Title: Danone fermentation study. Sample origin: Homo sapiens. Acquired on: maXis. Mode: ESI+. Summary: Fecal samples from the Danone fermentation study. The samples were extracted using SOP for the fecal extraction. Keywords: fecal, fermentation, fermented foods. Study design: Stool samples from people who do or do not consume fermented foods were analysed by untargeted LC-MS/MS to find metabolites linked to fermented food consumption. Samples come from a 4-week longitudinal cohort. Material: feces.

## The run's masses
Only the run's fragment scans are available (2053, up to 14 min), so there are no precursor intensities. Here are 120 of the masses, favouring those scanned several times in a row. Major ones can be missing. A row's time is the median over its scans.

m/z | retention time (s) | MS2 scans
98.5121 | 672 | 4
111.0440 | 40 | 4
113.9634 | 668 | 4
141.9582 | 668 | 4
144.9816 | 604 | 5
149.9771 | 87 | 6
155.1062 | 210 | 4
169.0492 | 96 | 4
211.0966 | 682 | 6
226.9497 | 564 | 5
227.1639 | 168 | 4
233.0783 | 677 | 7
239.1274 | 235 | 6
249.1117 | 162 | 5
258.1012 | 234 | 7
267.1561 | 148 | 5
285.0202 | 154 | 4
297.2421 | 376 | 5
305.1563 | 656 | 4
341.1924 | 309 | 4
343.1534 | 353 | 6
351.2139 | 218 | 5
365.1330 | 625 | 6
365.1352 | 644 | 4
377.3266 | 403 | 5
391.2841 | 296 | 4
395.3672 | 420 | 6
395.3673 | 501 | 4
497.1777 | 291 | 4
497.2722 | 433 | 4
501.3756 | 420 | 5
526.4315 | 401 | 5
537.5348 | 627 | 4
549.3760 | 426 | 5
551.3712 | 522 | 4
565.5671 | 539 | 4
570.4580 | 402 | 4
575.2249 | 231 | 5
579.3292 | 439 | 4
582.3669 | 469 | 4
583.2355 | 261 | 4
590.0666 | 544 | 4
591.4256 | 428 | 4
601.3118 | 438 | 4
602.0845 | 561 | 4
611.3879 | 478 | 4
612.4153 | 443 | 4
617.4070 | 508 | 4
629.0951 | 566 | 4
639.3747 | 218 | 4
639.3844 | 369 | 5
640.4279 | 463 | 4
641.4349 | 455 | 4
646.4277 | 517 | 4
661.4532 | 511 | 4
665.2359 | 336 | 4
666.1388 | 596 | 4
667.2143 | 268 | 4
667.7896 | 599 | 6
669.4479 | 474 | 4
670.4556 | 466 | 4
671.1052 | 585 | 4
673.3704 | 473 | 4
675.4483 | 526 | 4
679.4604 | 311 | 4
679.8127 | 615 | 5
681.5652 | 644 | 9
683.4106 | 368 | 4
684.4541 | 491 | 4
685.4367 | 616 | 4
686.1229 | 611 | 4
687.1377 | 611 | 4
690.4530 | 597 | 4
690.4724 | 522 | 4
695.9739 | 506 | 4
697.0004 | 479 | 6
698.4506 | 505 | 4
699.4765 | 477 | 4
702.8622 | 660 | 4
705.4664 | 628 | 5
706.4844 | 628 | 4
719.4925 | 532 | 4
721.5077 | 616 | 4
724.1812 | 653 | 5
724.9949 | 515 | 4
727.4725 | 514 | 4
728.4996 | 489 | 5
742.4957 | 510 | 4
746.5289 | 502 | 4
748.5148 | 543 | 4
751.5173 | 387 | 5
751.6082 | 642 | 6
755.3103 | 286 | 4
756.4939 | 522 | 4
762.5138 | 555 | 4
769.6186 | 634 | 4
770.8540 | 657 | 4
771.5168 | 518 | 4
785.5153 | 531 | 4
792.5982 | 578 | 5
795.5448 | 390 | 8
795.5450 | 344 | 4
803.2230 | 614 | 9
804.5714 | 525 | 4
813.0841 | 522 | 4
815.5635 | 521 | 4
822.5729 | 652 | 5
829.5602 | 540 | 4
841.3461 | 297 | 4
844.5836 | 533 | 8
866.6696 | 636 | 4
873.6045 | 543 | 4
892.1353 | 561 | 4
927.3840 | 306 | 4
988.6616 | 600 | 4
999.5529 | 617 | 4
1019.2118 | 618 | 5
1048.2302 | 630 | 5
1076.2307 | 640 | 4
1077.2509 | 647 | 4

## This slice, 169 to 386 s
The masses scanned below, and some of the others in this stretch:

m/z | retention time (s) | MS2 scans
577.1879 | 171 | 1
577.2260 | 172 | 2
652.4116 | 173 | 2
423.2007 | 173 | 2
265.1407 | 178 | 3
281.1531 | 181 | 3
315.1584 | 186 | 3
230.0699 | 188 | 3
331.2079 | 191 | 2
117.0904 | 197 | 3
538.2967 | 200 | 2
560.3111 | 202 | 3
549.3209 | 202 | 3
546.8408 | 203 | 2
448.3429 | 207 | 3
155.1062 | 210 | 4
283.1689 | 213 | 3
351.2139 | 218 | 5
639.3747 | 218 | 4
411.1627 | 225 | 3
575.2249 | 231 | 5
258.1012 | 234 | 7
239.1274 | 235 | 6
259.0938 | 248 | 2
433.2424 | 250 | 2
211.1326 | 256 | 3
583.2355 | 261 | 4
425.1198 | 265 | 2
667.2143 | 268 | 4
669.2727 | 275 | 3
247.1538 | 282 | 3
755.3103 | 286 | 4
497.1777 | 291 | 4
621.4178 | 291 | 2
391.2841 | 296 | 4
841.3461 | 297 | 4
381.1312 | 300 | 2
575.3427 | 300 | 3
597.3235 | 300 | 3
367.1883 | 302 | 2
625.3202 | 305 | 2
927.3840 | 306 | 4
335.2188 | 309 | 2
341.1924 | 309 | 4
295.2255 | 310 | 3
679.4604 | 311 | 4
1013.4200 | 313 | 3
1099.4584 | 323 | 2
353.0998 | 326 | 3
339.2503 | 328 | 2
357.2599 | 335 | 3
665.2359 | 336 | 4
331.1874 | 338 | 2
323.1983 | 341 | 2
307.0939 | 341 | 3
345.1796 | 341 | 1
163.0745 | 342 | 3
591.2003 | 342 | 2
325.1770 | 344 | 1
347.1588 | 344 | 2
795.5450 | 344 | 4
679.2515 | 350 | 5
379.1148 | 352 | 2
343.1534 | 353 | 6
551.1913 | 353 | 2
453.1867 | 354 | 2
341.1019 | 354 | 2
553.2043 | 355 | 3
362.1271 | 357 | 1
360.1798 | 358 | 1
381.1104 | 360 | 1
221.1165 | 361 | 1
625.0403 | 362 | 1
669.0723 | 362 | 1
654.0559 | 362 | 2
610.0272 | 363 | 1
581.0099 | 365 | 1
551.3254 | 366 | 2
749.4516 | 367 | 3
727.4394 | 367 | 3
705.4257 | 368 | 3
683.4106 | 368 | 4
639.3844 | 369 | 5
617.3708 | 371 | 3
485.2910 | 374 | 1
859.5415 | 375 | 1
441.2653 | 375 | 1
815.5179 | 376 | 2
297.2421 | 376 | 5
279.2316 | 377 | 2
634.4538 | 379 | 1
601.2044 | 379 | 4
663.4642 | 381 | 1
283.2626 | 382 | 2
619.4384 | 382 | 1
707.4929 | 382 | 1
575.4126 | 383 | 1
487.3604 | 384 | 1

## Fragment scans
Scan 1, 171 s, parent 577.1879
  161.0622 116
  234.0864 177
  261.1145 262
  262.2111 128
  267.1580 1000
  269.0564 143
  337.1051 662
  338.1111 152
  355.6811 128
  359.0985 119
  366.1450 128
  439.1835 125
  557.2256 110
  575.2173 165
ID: C26H34NaO13+; most likely C26H34O13 as [M+Na]+. No structure assigned. This ion alone may not settle the call. (p = 0.87).
Peak formulas, by exact mass:
- 234.0864: C11H15NaO4+•
- 267.1580: C15H23O4+
- 337.1051: C18H18NaO5+
- 359.0985: C15H19O10+
- 366.1450: C20H23NaO5+•

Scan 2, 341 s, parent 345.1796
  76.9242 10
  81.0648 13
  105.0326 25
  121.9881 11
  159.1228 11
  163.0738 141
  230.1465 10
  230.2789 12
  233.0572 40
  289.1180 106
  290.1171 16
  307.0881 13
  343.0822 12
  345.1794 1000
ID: Ion formula C19H25N2O4+; adduct and structure open. This scan alone may not settle the call.

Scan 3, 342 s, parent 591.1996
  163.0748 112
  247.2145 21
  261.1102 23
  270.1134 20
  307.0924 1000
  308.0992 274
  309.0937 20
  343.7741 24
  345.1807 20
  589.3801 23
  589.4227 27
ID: C34H32NaO8+; most likely C17H16O4 as [2M+Na]+. No structure assigned. This ion alone may not settle the call. (p = 0.71).
Peak formulas, by exact mass:
- 163.0748: C10H11O2+
- 307.0924: C17H16NaO4+

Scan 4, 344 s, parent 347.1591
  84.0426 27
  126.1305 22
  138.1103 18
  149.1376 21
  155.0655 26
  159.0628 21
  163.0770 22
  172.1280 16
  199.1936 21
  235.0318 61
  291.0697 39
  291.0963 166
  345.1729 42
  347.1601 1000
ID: Ion formula probably C14H29NaO6P+. This scan alone may not settle the call.

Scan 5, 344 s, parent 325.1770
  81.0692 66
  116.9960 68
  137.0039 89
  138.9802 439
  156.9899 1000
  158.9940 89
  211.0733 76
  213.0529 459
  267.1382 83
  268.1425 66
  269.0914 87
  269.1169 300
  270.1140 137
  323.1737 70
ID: C14H30O6P+; most likely C14H29O6P as [M+H]+. No structure assigned. This scan alone may not settle the call. (p = 0.84).
Peak formulas, by exact mass:
- 81.0692: C6H9+
- 156.9899: C2H6O6P+
- 211.0733: C7H16O5P+
- 213.0529: C6H14O6P+

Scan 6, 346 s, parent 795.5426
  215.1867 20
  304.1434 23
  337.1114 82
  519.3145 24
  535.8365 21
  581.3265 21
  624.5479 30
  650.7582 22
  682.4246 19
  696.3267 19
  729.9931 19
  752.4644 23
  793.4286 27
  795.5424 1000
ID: Ion formula probably C39H80NaO14+. This ion alone may not settle the call.

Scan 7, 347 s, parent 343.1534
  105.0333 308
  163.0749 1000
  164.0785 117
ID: [M+H]+ of C20H22O5; probably Di(propylene glycol) dibenzoate, CC(COCC(C)OC(=O)c1ccccc1)OC(=O)c1ccccc1 or a near isomer. (p = 0.84).
Candidates for C20H22O5 [M+H]+, with the chance of each:
- Di(propylene glycol) dibenzoate, CC(COCC(C)OC(=O)c1ccccc1)OC(=O)c1ccccc1, p=34%
- 2-(2-benzoyloxypropoxy)propyl benzoate, CC(COC(=O)c1ccccc1)OCC(C)OC(=O)c1ccccc1, p=11%
- 3-(3-benzoyloxypropoxy)propyl benzoate, O=C(OCCCOCCCOC(=O)c1ccccc1)c1ccccc1, p=10%
- 2-(1-benzoyloxypropan-2-yloxy)propyl benzoate, CC(COC(=O)c1ccccc1)OC(C)COC(=O)c1ccccc1, p=9%
- not listed, p=36%
Peak formulas, by exact mass:
- 105.0333: C7H5O+
- 163.0749: C10H11O2+

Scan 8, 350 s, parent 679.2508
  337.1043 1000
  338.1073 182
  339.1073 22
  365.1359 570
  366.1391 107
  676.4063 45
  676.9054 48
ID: Formula candidates: C38H40NaO10+ 0.09.

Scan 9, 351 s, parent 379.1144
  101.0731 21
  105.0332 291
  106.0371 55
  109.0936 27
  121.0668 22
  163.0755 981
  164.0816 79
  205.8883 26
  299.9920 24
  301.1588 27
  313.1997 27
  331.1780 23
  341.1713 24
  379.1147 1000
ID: Ion formula probably C20H20NaO6+. This scan alone may not settle the call. (p = 0.81).
Peak formulas, by exact mass:
- 105.0332: C7H5O+
- 163.0755: C10H11O2+
- 379.1147: C20H20NaO6+ (precursor)

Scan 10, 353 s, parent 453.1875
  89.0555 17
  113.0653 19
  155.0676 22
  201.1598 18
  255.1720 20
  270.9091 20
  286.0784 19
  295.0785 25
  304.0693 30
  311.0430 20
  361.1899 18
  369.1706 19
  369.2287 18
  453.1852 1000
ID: Ion formula probably C24H30NaO7+. This scan alone may not settle the call.

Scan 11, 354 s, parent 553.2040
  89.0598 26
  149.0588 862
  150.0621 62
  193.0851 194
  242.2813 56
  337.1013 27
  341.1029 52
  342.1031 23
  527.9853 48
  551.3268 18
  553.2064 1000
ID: Ion formula probably C28H34NaO10+. This scan alone may not settle the call. (p = 0.73).
Candidates for C28H34O10 [M+Na]+, with the chance of each:
- bis[2-(2-benzoyloxyethoxy)ethyl] hexanedioate, O=C(CCCCC(=O)OCCOCCOC(=O)c1ccccc1)OCCOCCOC(=O)c1ccccc1, p=24%
- not listed, p=76%
Peak formulas, by exact mass:
- 149.0588: C9H9O2+
- 193.0851: C11H13O3+
- 341.1029: C19H17O6+
- 553.2064: C28H34NaO10+ (precursor)

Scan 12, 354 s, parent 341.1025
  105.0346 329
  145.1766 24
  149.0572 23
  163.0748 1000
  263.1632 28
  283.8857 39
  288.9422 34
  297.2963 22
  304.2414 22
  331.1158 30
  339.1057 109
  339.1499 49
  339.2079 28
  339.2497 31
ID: Ion formula probably C19H17O6+. This scan alone may not settle the call. (p = 0.84).
Peak formulas, by exact mass:
- 163.0748: C10H11O2+

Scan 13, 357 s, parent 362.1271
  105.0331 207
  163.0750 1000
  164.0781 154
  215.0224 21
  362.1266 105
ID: No annotation.

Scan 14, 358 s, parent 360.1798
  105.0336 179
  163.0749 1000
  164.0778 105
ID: Elutes with scan 7, and the two masses fit one molecule, C20H22O5, as [M+H]+ there and [M+NH4]+ here. [M+NH4]+ of C20H22O5; best candidate, uncertain: Di(propylene glycol) dibenzoate, CC(COCC(C)OC(=O)c1ccccc1)OC(=O)c1ccccc1. (p = 0.51).
Candidates for C20H22O5 [M+NH4]+, with the chance of each:
- Di(propylene glycol) dibenzoate, CC(COCC(C)OC(=O)c1ccccc1)OC(=O)c1ccccc1, p=51%
- 2-(2-benzoyloxypropoxy)propyl benzoate, CC(COC(=O)c1ccccc1)OCC(C)OC(=O)c1ccccc1, p=14%
- 2-(1-benzoyloxypropan-2-yloxy)propyl benzoate, CC(COC(=O)c1ccccc1)OC(C)COC(=O)c1ccccc1, p=6%
- 3-(3-benzoyloxypropoxy)propyl benzoate, O=C(OCCCOCCCOC(=O)c1ccccc1)c1ccccc1, p=4%
- not listed, p=25%
Peak formulas, by exact mass:
- 105.0336: C7H5O+
- 163.0749: C10H11O2+

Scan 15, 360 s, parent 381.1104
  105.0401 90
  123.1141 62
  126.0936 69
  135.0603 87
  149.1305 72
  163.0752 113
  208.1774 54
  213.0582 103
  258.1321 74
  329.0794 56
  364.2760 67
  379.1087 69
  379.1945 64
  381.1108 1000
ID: Ion formula probably C20H22KO5+. This ion alone may not settle the call.

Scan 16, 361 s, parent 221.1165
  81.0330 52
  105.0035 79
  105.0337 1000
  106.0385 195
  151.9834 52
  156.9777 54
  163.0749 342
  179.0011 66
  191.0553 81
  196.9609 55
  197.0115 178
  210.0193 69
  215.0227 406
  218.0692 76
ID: C13H17O3+; most likely C13H16O3 as [M+H]+. No structure assigned. (p = 0.83).
Peak formulas, by exact mass:
- 81.0330: C5H5O+
- 105.0337: C7H5O+
- 163.0749: C10H11O2+ loss of C3H6O

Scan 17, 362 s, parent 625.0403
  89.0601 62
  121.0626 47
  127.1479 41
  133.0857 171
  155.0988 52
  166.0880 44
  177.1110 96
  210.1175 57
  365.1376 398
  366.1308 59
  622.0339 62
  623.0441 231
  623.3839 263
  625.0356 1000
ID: By mass alone: 127.1479 C9H19+, 89.0601 C4H9O2+.

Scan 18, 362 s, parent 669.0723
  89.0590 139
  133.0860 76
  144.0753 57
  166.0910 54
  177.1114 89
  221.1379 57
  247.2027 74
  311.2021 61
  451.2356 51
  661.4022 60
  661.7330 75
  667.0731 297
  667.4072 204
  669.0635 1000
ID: By mass alone: 133.0860 C6H13O3+, 89.0590 C4H9O2+.

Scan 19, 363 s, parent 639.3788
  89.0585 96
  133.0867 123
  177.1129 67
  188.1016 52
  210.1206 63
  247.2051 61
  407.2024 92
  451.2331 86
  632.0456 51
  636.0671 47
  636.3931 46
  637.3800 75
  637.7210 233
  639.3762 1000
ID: Not annotated.

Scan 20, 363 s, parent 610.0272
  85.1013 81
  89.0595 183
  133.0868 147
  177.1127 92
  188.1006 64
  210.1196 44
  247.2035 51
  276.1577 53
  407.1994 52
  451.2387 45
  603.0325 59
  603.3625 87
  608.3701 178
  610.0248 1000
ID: By mass alone: 89.0595 C4H9O2+, 85.1013 C6H13+.

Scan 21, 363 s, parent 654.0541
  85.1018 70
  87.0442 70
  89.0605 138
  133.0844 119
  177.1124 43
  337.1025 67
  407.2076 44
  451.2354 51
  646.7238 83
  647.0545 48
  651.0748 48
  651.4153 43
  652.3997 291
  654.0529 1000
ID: By mass alone: 89.0605 C4H9O2+, 87.0442 C4H7O2+, 85.1018 C6H13+.

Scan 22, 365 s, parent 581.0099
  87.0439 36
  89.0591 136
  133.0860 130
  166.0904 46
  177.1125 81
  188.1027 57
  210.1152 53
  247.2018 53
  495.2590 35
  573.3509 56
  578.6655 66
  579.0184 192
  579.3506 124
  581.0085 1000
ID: By mass alone: 133.0860 C6H13O3+, 89.0591 C4H9O2+, 87.0439 C4H7O2+.

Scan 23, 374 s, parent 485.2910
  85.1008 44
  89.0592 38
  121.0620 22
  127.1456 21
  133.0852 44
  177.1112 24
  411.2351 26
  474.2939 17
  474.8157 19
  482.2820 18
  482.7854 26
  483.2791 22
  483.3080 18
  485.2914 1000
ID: By mass alone: 89.0592 C4H9O2+, 85.1008 C6H13+.

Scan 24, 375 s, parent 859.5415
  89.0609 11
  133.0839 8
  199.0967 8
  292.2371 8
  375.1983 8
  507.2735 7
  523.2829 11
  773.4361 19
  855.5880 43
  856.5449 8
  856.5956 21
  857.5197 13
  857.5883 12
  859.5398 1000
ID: Ion formula probably C43H80NaO15+. This scan alone may not settle the call.

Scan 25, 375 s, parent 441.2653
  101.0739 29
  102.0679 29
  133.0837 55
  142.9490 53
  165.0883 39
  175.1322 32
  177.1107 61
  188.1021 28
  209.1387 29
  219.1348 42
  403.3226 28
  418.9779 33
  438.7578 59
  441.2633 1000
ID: Ion formula probably C27H37O5+. Possibly formed in the source.

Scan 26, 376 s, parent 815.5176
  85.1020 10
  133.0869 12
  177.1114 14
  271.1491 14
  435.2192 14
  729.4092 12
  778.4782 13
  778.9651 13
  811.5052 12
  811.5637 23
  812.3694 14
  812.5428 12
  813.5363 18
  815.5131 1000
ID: Ion formula probably C41H76NaO14+. This ion alone may not settle the call.

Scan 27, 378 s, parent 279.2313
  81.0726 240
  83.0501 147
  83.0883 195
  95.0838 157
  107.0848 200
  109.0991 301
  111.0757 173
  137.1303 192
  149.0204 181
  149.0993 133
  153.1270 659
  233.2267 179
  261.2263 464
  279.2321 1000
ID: Ion formula C18H31O2+; adduct and structure open. This scan alone may not settle the call.

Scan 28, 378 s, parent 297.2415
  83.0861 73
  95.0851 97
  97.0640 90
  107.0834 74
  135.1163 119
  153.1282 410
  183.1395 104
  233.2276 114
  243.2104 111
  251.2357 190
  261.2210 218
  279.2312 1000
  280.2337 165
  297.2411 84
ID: C18H33O3+; most likely C18H32O3 as [M+H]+. No structure assigned. (p = 0.82).
Peak formulas, by exact mass:
- 83.0861: C6H11+
- 95.0851: C7H11+
- 97.0640: C6H9O+
- 135.1163: C10H15+
- 243.2104: C18H27+ loss of 3 H2O
- 251.2357: C17H31O+ loss of CH2O2
- 261.2210: C18H29O+ loss of 2 H2O
- 279.2312: C18H31O2+ loss of H2O
- 297.2411: C18H33O3+ (precursor)

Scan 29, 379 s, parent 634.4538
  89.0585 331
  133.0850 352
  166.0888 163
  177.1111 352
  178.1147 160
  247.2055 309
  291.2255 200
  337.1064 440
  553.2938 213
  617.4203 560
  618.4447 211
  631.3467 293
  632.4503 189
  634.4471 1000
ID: Unknown.

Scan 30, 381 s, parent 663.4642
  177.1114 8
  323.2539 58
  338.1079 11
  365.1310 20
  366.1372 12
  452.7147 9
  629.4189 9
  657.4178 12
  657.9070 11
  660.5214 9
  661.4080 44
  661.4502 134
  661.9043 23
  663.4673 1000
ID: Ion formula probably C33H68NaO11+. This ion alone may not settle the call.

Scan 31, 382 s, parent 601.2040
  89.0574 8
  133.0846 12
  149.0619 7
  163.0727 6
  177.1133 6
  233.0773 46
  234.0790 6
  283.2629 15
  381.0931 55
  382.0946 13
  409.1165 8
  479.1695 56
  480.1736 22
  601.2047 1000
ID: Ion formula probably C32H34NaO10+. This scan alone may not settle the call. (p = 0.74).
Peak formulas, by exact mass:
- 163.0727: C8H12NaO2+
- 233.0773: C11H14NaO4+
- 381.0931: C19H18NaO7+
- 601.2047: C32H34NaO10+ (precursor)

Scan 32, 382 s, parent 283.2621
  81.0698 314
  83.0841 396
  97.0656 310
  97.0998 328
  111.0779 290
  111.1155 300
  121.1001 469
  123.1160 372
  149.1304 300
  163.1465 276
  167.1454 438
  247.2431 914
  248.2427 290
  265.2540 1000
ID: Ion formula C18H35O2+; adduct and structure open. This scan alone may not settle the call.

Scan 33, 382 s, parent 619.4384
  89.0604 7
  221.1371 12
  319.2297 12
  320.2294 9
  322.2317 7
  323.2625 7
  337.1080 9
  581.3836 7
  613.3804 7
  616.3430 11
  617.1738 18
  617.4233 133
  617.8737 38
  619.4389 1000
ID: Ion formula probably C31H64NaO10+. This ion alone may not settle the call.

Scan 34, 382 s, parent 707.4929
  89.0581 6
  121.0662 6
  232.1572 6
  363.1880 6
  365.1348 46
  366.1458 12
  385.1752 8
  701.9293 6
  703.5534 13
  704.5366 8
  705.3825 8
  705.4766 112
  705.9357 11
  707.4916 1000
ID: Ion formula probably C35H72NaO12+. This ion alone may not settle the call.

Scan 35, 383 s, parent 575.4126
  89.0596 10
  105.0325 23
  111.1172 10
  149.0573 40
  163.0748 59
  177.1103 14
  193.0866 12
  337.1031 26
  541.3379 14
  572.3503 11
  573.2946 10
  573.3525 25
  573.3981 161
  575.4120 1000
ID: Ion formula C29H60NaO9+; adduct and structure open. This ion alone may not settle the call.

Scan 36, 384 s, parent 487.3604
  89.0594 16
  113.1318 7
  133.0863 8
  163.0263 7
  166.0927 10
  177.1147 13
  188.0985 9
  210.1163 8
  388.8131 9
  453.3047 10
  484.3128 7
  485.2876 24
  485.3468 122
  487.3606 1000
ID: Ion formula probably C25H52NaO7+. This ion alone may not settle the call.

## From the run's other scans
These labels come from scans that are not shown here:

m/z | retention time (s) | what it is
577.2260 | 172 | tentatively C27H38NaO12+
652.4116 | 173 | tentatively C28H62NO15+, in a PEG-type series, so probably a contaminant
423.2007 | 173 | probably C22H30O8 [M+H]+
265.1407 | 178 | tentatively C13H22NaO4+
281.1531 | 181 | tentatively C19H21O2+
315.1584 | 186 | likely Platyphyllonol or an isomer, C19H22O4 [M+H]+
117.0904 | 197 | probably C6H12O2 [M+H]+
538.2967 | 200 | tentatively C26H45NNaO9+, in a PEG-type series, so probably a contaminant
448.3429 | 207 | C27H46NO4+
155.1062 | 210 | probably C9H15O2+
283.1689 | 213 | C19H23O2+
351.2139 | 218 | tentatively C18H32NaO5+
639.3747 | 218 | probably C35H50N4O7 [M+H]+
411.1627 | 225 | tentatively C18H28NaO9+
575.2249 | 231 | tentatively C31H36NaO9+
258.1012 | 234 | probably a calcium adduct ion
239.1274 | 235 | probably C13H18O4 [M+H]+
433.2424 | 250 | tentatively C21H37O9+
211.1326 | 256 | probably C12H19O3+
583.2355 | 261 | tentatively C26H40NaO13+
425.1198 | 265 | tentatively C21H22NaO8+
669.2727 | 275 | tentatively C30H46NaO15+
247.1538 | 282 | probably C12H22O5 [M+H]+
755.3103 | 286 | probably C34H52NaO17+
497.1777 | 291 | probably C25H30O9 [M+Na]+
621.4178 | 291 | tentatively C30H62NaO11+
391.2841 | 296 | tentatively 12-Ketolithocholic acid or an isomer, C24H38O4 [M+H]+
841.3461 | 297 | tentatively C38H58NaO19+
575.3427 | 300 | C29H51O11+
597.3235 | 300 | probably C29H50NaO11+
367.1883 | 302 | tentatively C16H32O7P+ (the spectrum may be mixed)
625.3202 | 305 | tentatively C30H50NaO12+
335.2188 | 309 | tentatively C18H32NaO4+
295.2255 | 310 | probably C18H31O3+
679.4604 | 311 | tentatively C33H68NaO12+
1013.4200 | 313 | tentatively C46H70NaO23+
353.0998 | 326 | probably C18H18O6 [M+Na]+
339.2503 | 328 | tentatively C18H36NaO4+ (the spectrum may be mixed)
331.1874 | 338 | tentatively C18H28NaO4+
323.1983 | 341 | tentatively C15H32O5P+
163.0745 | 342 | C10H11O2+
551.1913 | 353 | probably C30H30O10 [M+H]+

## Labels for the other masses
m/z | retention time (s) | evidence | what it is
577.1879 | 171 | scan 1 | probably C26H34O13 [M+Na]+
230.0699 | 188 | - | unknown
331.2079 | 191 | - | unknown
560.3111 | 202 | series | probably a PEG-type polymer or detergent, one of a series with steps of C2H4O
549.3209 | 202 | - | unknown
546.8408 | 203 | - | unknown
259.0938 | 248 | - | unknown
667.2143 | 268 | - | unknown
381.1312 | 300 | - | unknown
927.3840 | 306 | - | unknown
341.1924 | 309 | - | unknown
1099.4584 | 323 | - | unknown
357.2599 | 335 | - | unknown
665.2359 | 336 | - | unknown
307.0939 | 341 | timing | probably [M+Na]+ of the molecule that gives 591.2003 (C17H16O4)
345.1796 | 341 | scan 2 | probably C19H25N2O4+
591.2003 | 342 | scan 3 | probably C17H16O4 [2M+Na]+
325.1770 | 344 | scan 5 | probably C14H29O6P [M+H]+
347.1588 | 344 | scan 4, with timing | probably [M+Na]+ of the molecule that gives 325.1770 (C14H29O6P)
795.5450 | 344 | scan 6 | tentatively C39H80NaO14+
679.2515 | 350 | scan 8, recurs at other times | unknown (perhaps background, or a peak's tail)
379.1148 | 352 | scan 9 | tentatively C20H20NaO6+
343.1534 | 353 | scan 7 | likely Di(propylene glycol) dibenzoate or an isomer, C20H22O5 [M+H]+, usually a lab contaminant
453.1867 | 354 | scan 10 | tentatively C24H30NaO7+
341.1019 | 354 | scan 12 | tentatively C19H17O6+
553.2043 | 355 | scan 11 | tentatively C28H34NaO10+
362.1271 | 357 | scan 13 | unknown
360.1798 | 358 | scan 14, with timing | probably [M+NH4]+ of the molecule that gives 343.1534 (likely Di(propylene glycol) dibenzoate or an isomer), usually a lab contaminant
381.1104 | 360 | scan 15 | tentatively C20H22KO5+
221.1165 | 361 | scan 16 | probably C13H16O3 [M+H]+
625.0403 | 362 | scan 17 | unknown
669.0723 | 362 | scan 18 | unknown
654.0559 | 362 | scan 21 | unknown
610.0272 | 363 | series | probably a PEG-type polymer or detergent, one of a series with steps of C2H4O
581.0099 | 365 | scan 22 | unknown
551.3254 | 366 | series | probably a PEG-type polymer or detergent, one of a series with steps of C2H4O
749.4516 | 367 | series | probably a PEG-type polymer or detergent, one of a series with steps of C2H4O
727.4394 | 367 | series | probably a PEG-type polymer or detergent, one of a series with steps of C2H4O
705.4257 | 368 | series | probably a PEG-type polymer or detergent, one of a series with steps of C2H4O
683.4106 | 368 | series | probably a PEG-type polymer or detergent, one of a series with steps of C2H4O
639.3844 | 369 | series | probably a PEG-type polymer or detergent, one of a series with steps of C2H4O
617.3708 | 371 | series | probably a PEG-type polymer or detergent, one of a series with steps of C2H4O
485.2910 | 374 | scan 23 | unknown
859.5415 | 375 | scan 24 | tentatively C43H80NaO15+
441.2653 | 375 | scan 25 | tentatively C27H37O5+
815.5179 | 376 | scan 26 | tentatively C41H76NaO14+
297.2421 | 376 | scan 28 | probably C18H32O3 [M+H]+
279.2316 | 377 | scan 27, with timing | probably [M+H-H2O]+ of the molecule that gives 297.2421 (C18H32O3)
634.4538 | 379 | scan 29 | unknown
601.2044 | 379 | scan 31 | tentatively C32H34NaO10+
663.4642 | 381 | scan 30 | tentatively C33H68NaO11+
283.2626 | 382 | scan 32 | probably C18H35O2+
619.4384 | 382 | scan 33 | tentatively C31H64NaO10+
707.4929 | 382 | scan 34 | tentatively C35H72NaO12+
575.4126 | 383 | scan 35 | probably C29H60NaO9+
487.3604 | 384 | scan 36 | tentatively C25H52NaO7+

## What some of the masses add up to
- At 342 s, 2 masses probably come from one molecule, C17H16O4: 591.2003 [2M+Na]+ and 307.0939 [M+Na]+.
- At 344 s, 2 masses probably come from one molecule, C14H29O6P: 325.1770 [M+H]+ and 347.1588 [M+Na]+.
- At 353 s, 2 masses probably come from one molecule, likely Di(propylene glycol) dibenzoate or an isomer (C20H22O5), usually a lab contaminant: 343.1534 [M+H]+ and 360.1798 [M+NH4]+.
- At 376 s, 2 masses probably come from one molecule, C18H32O3: 297.2421 [M+H]+ and 279.2316 [M+H-H2O]+.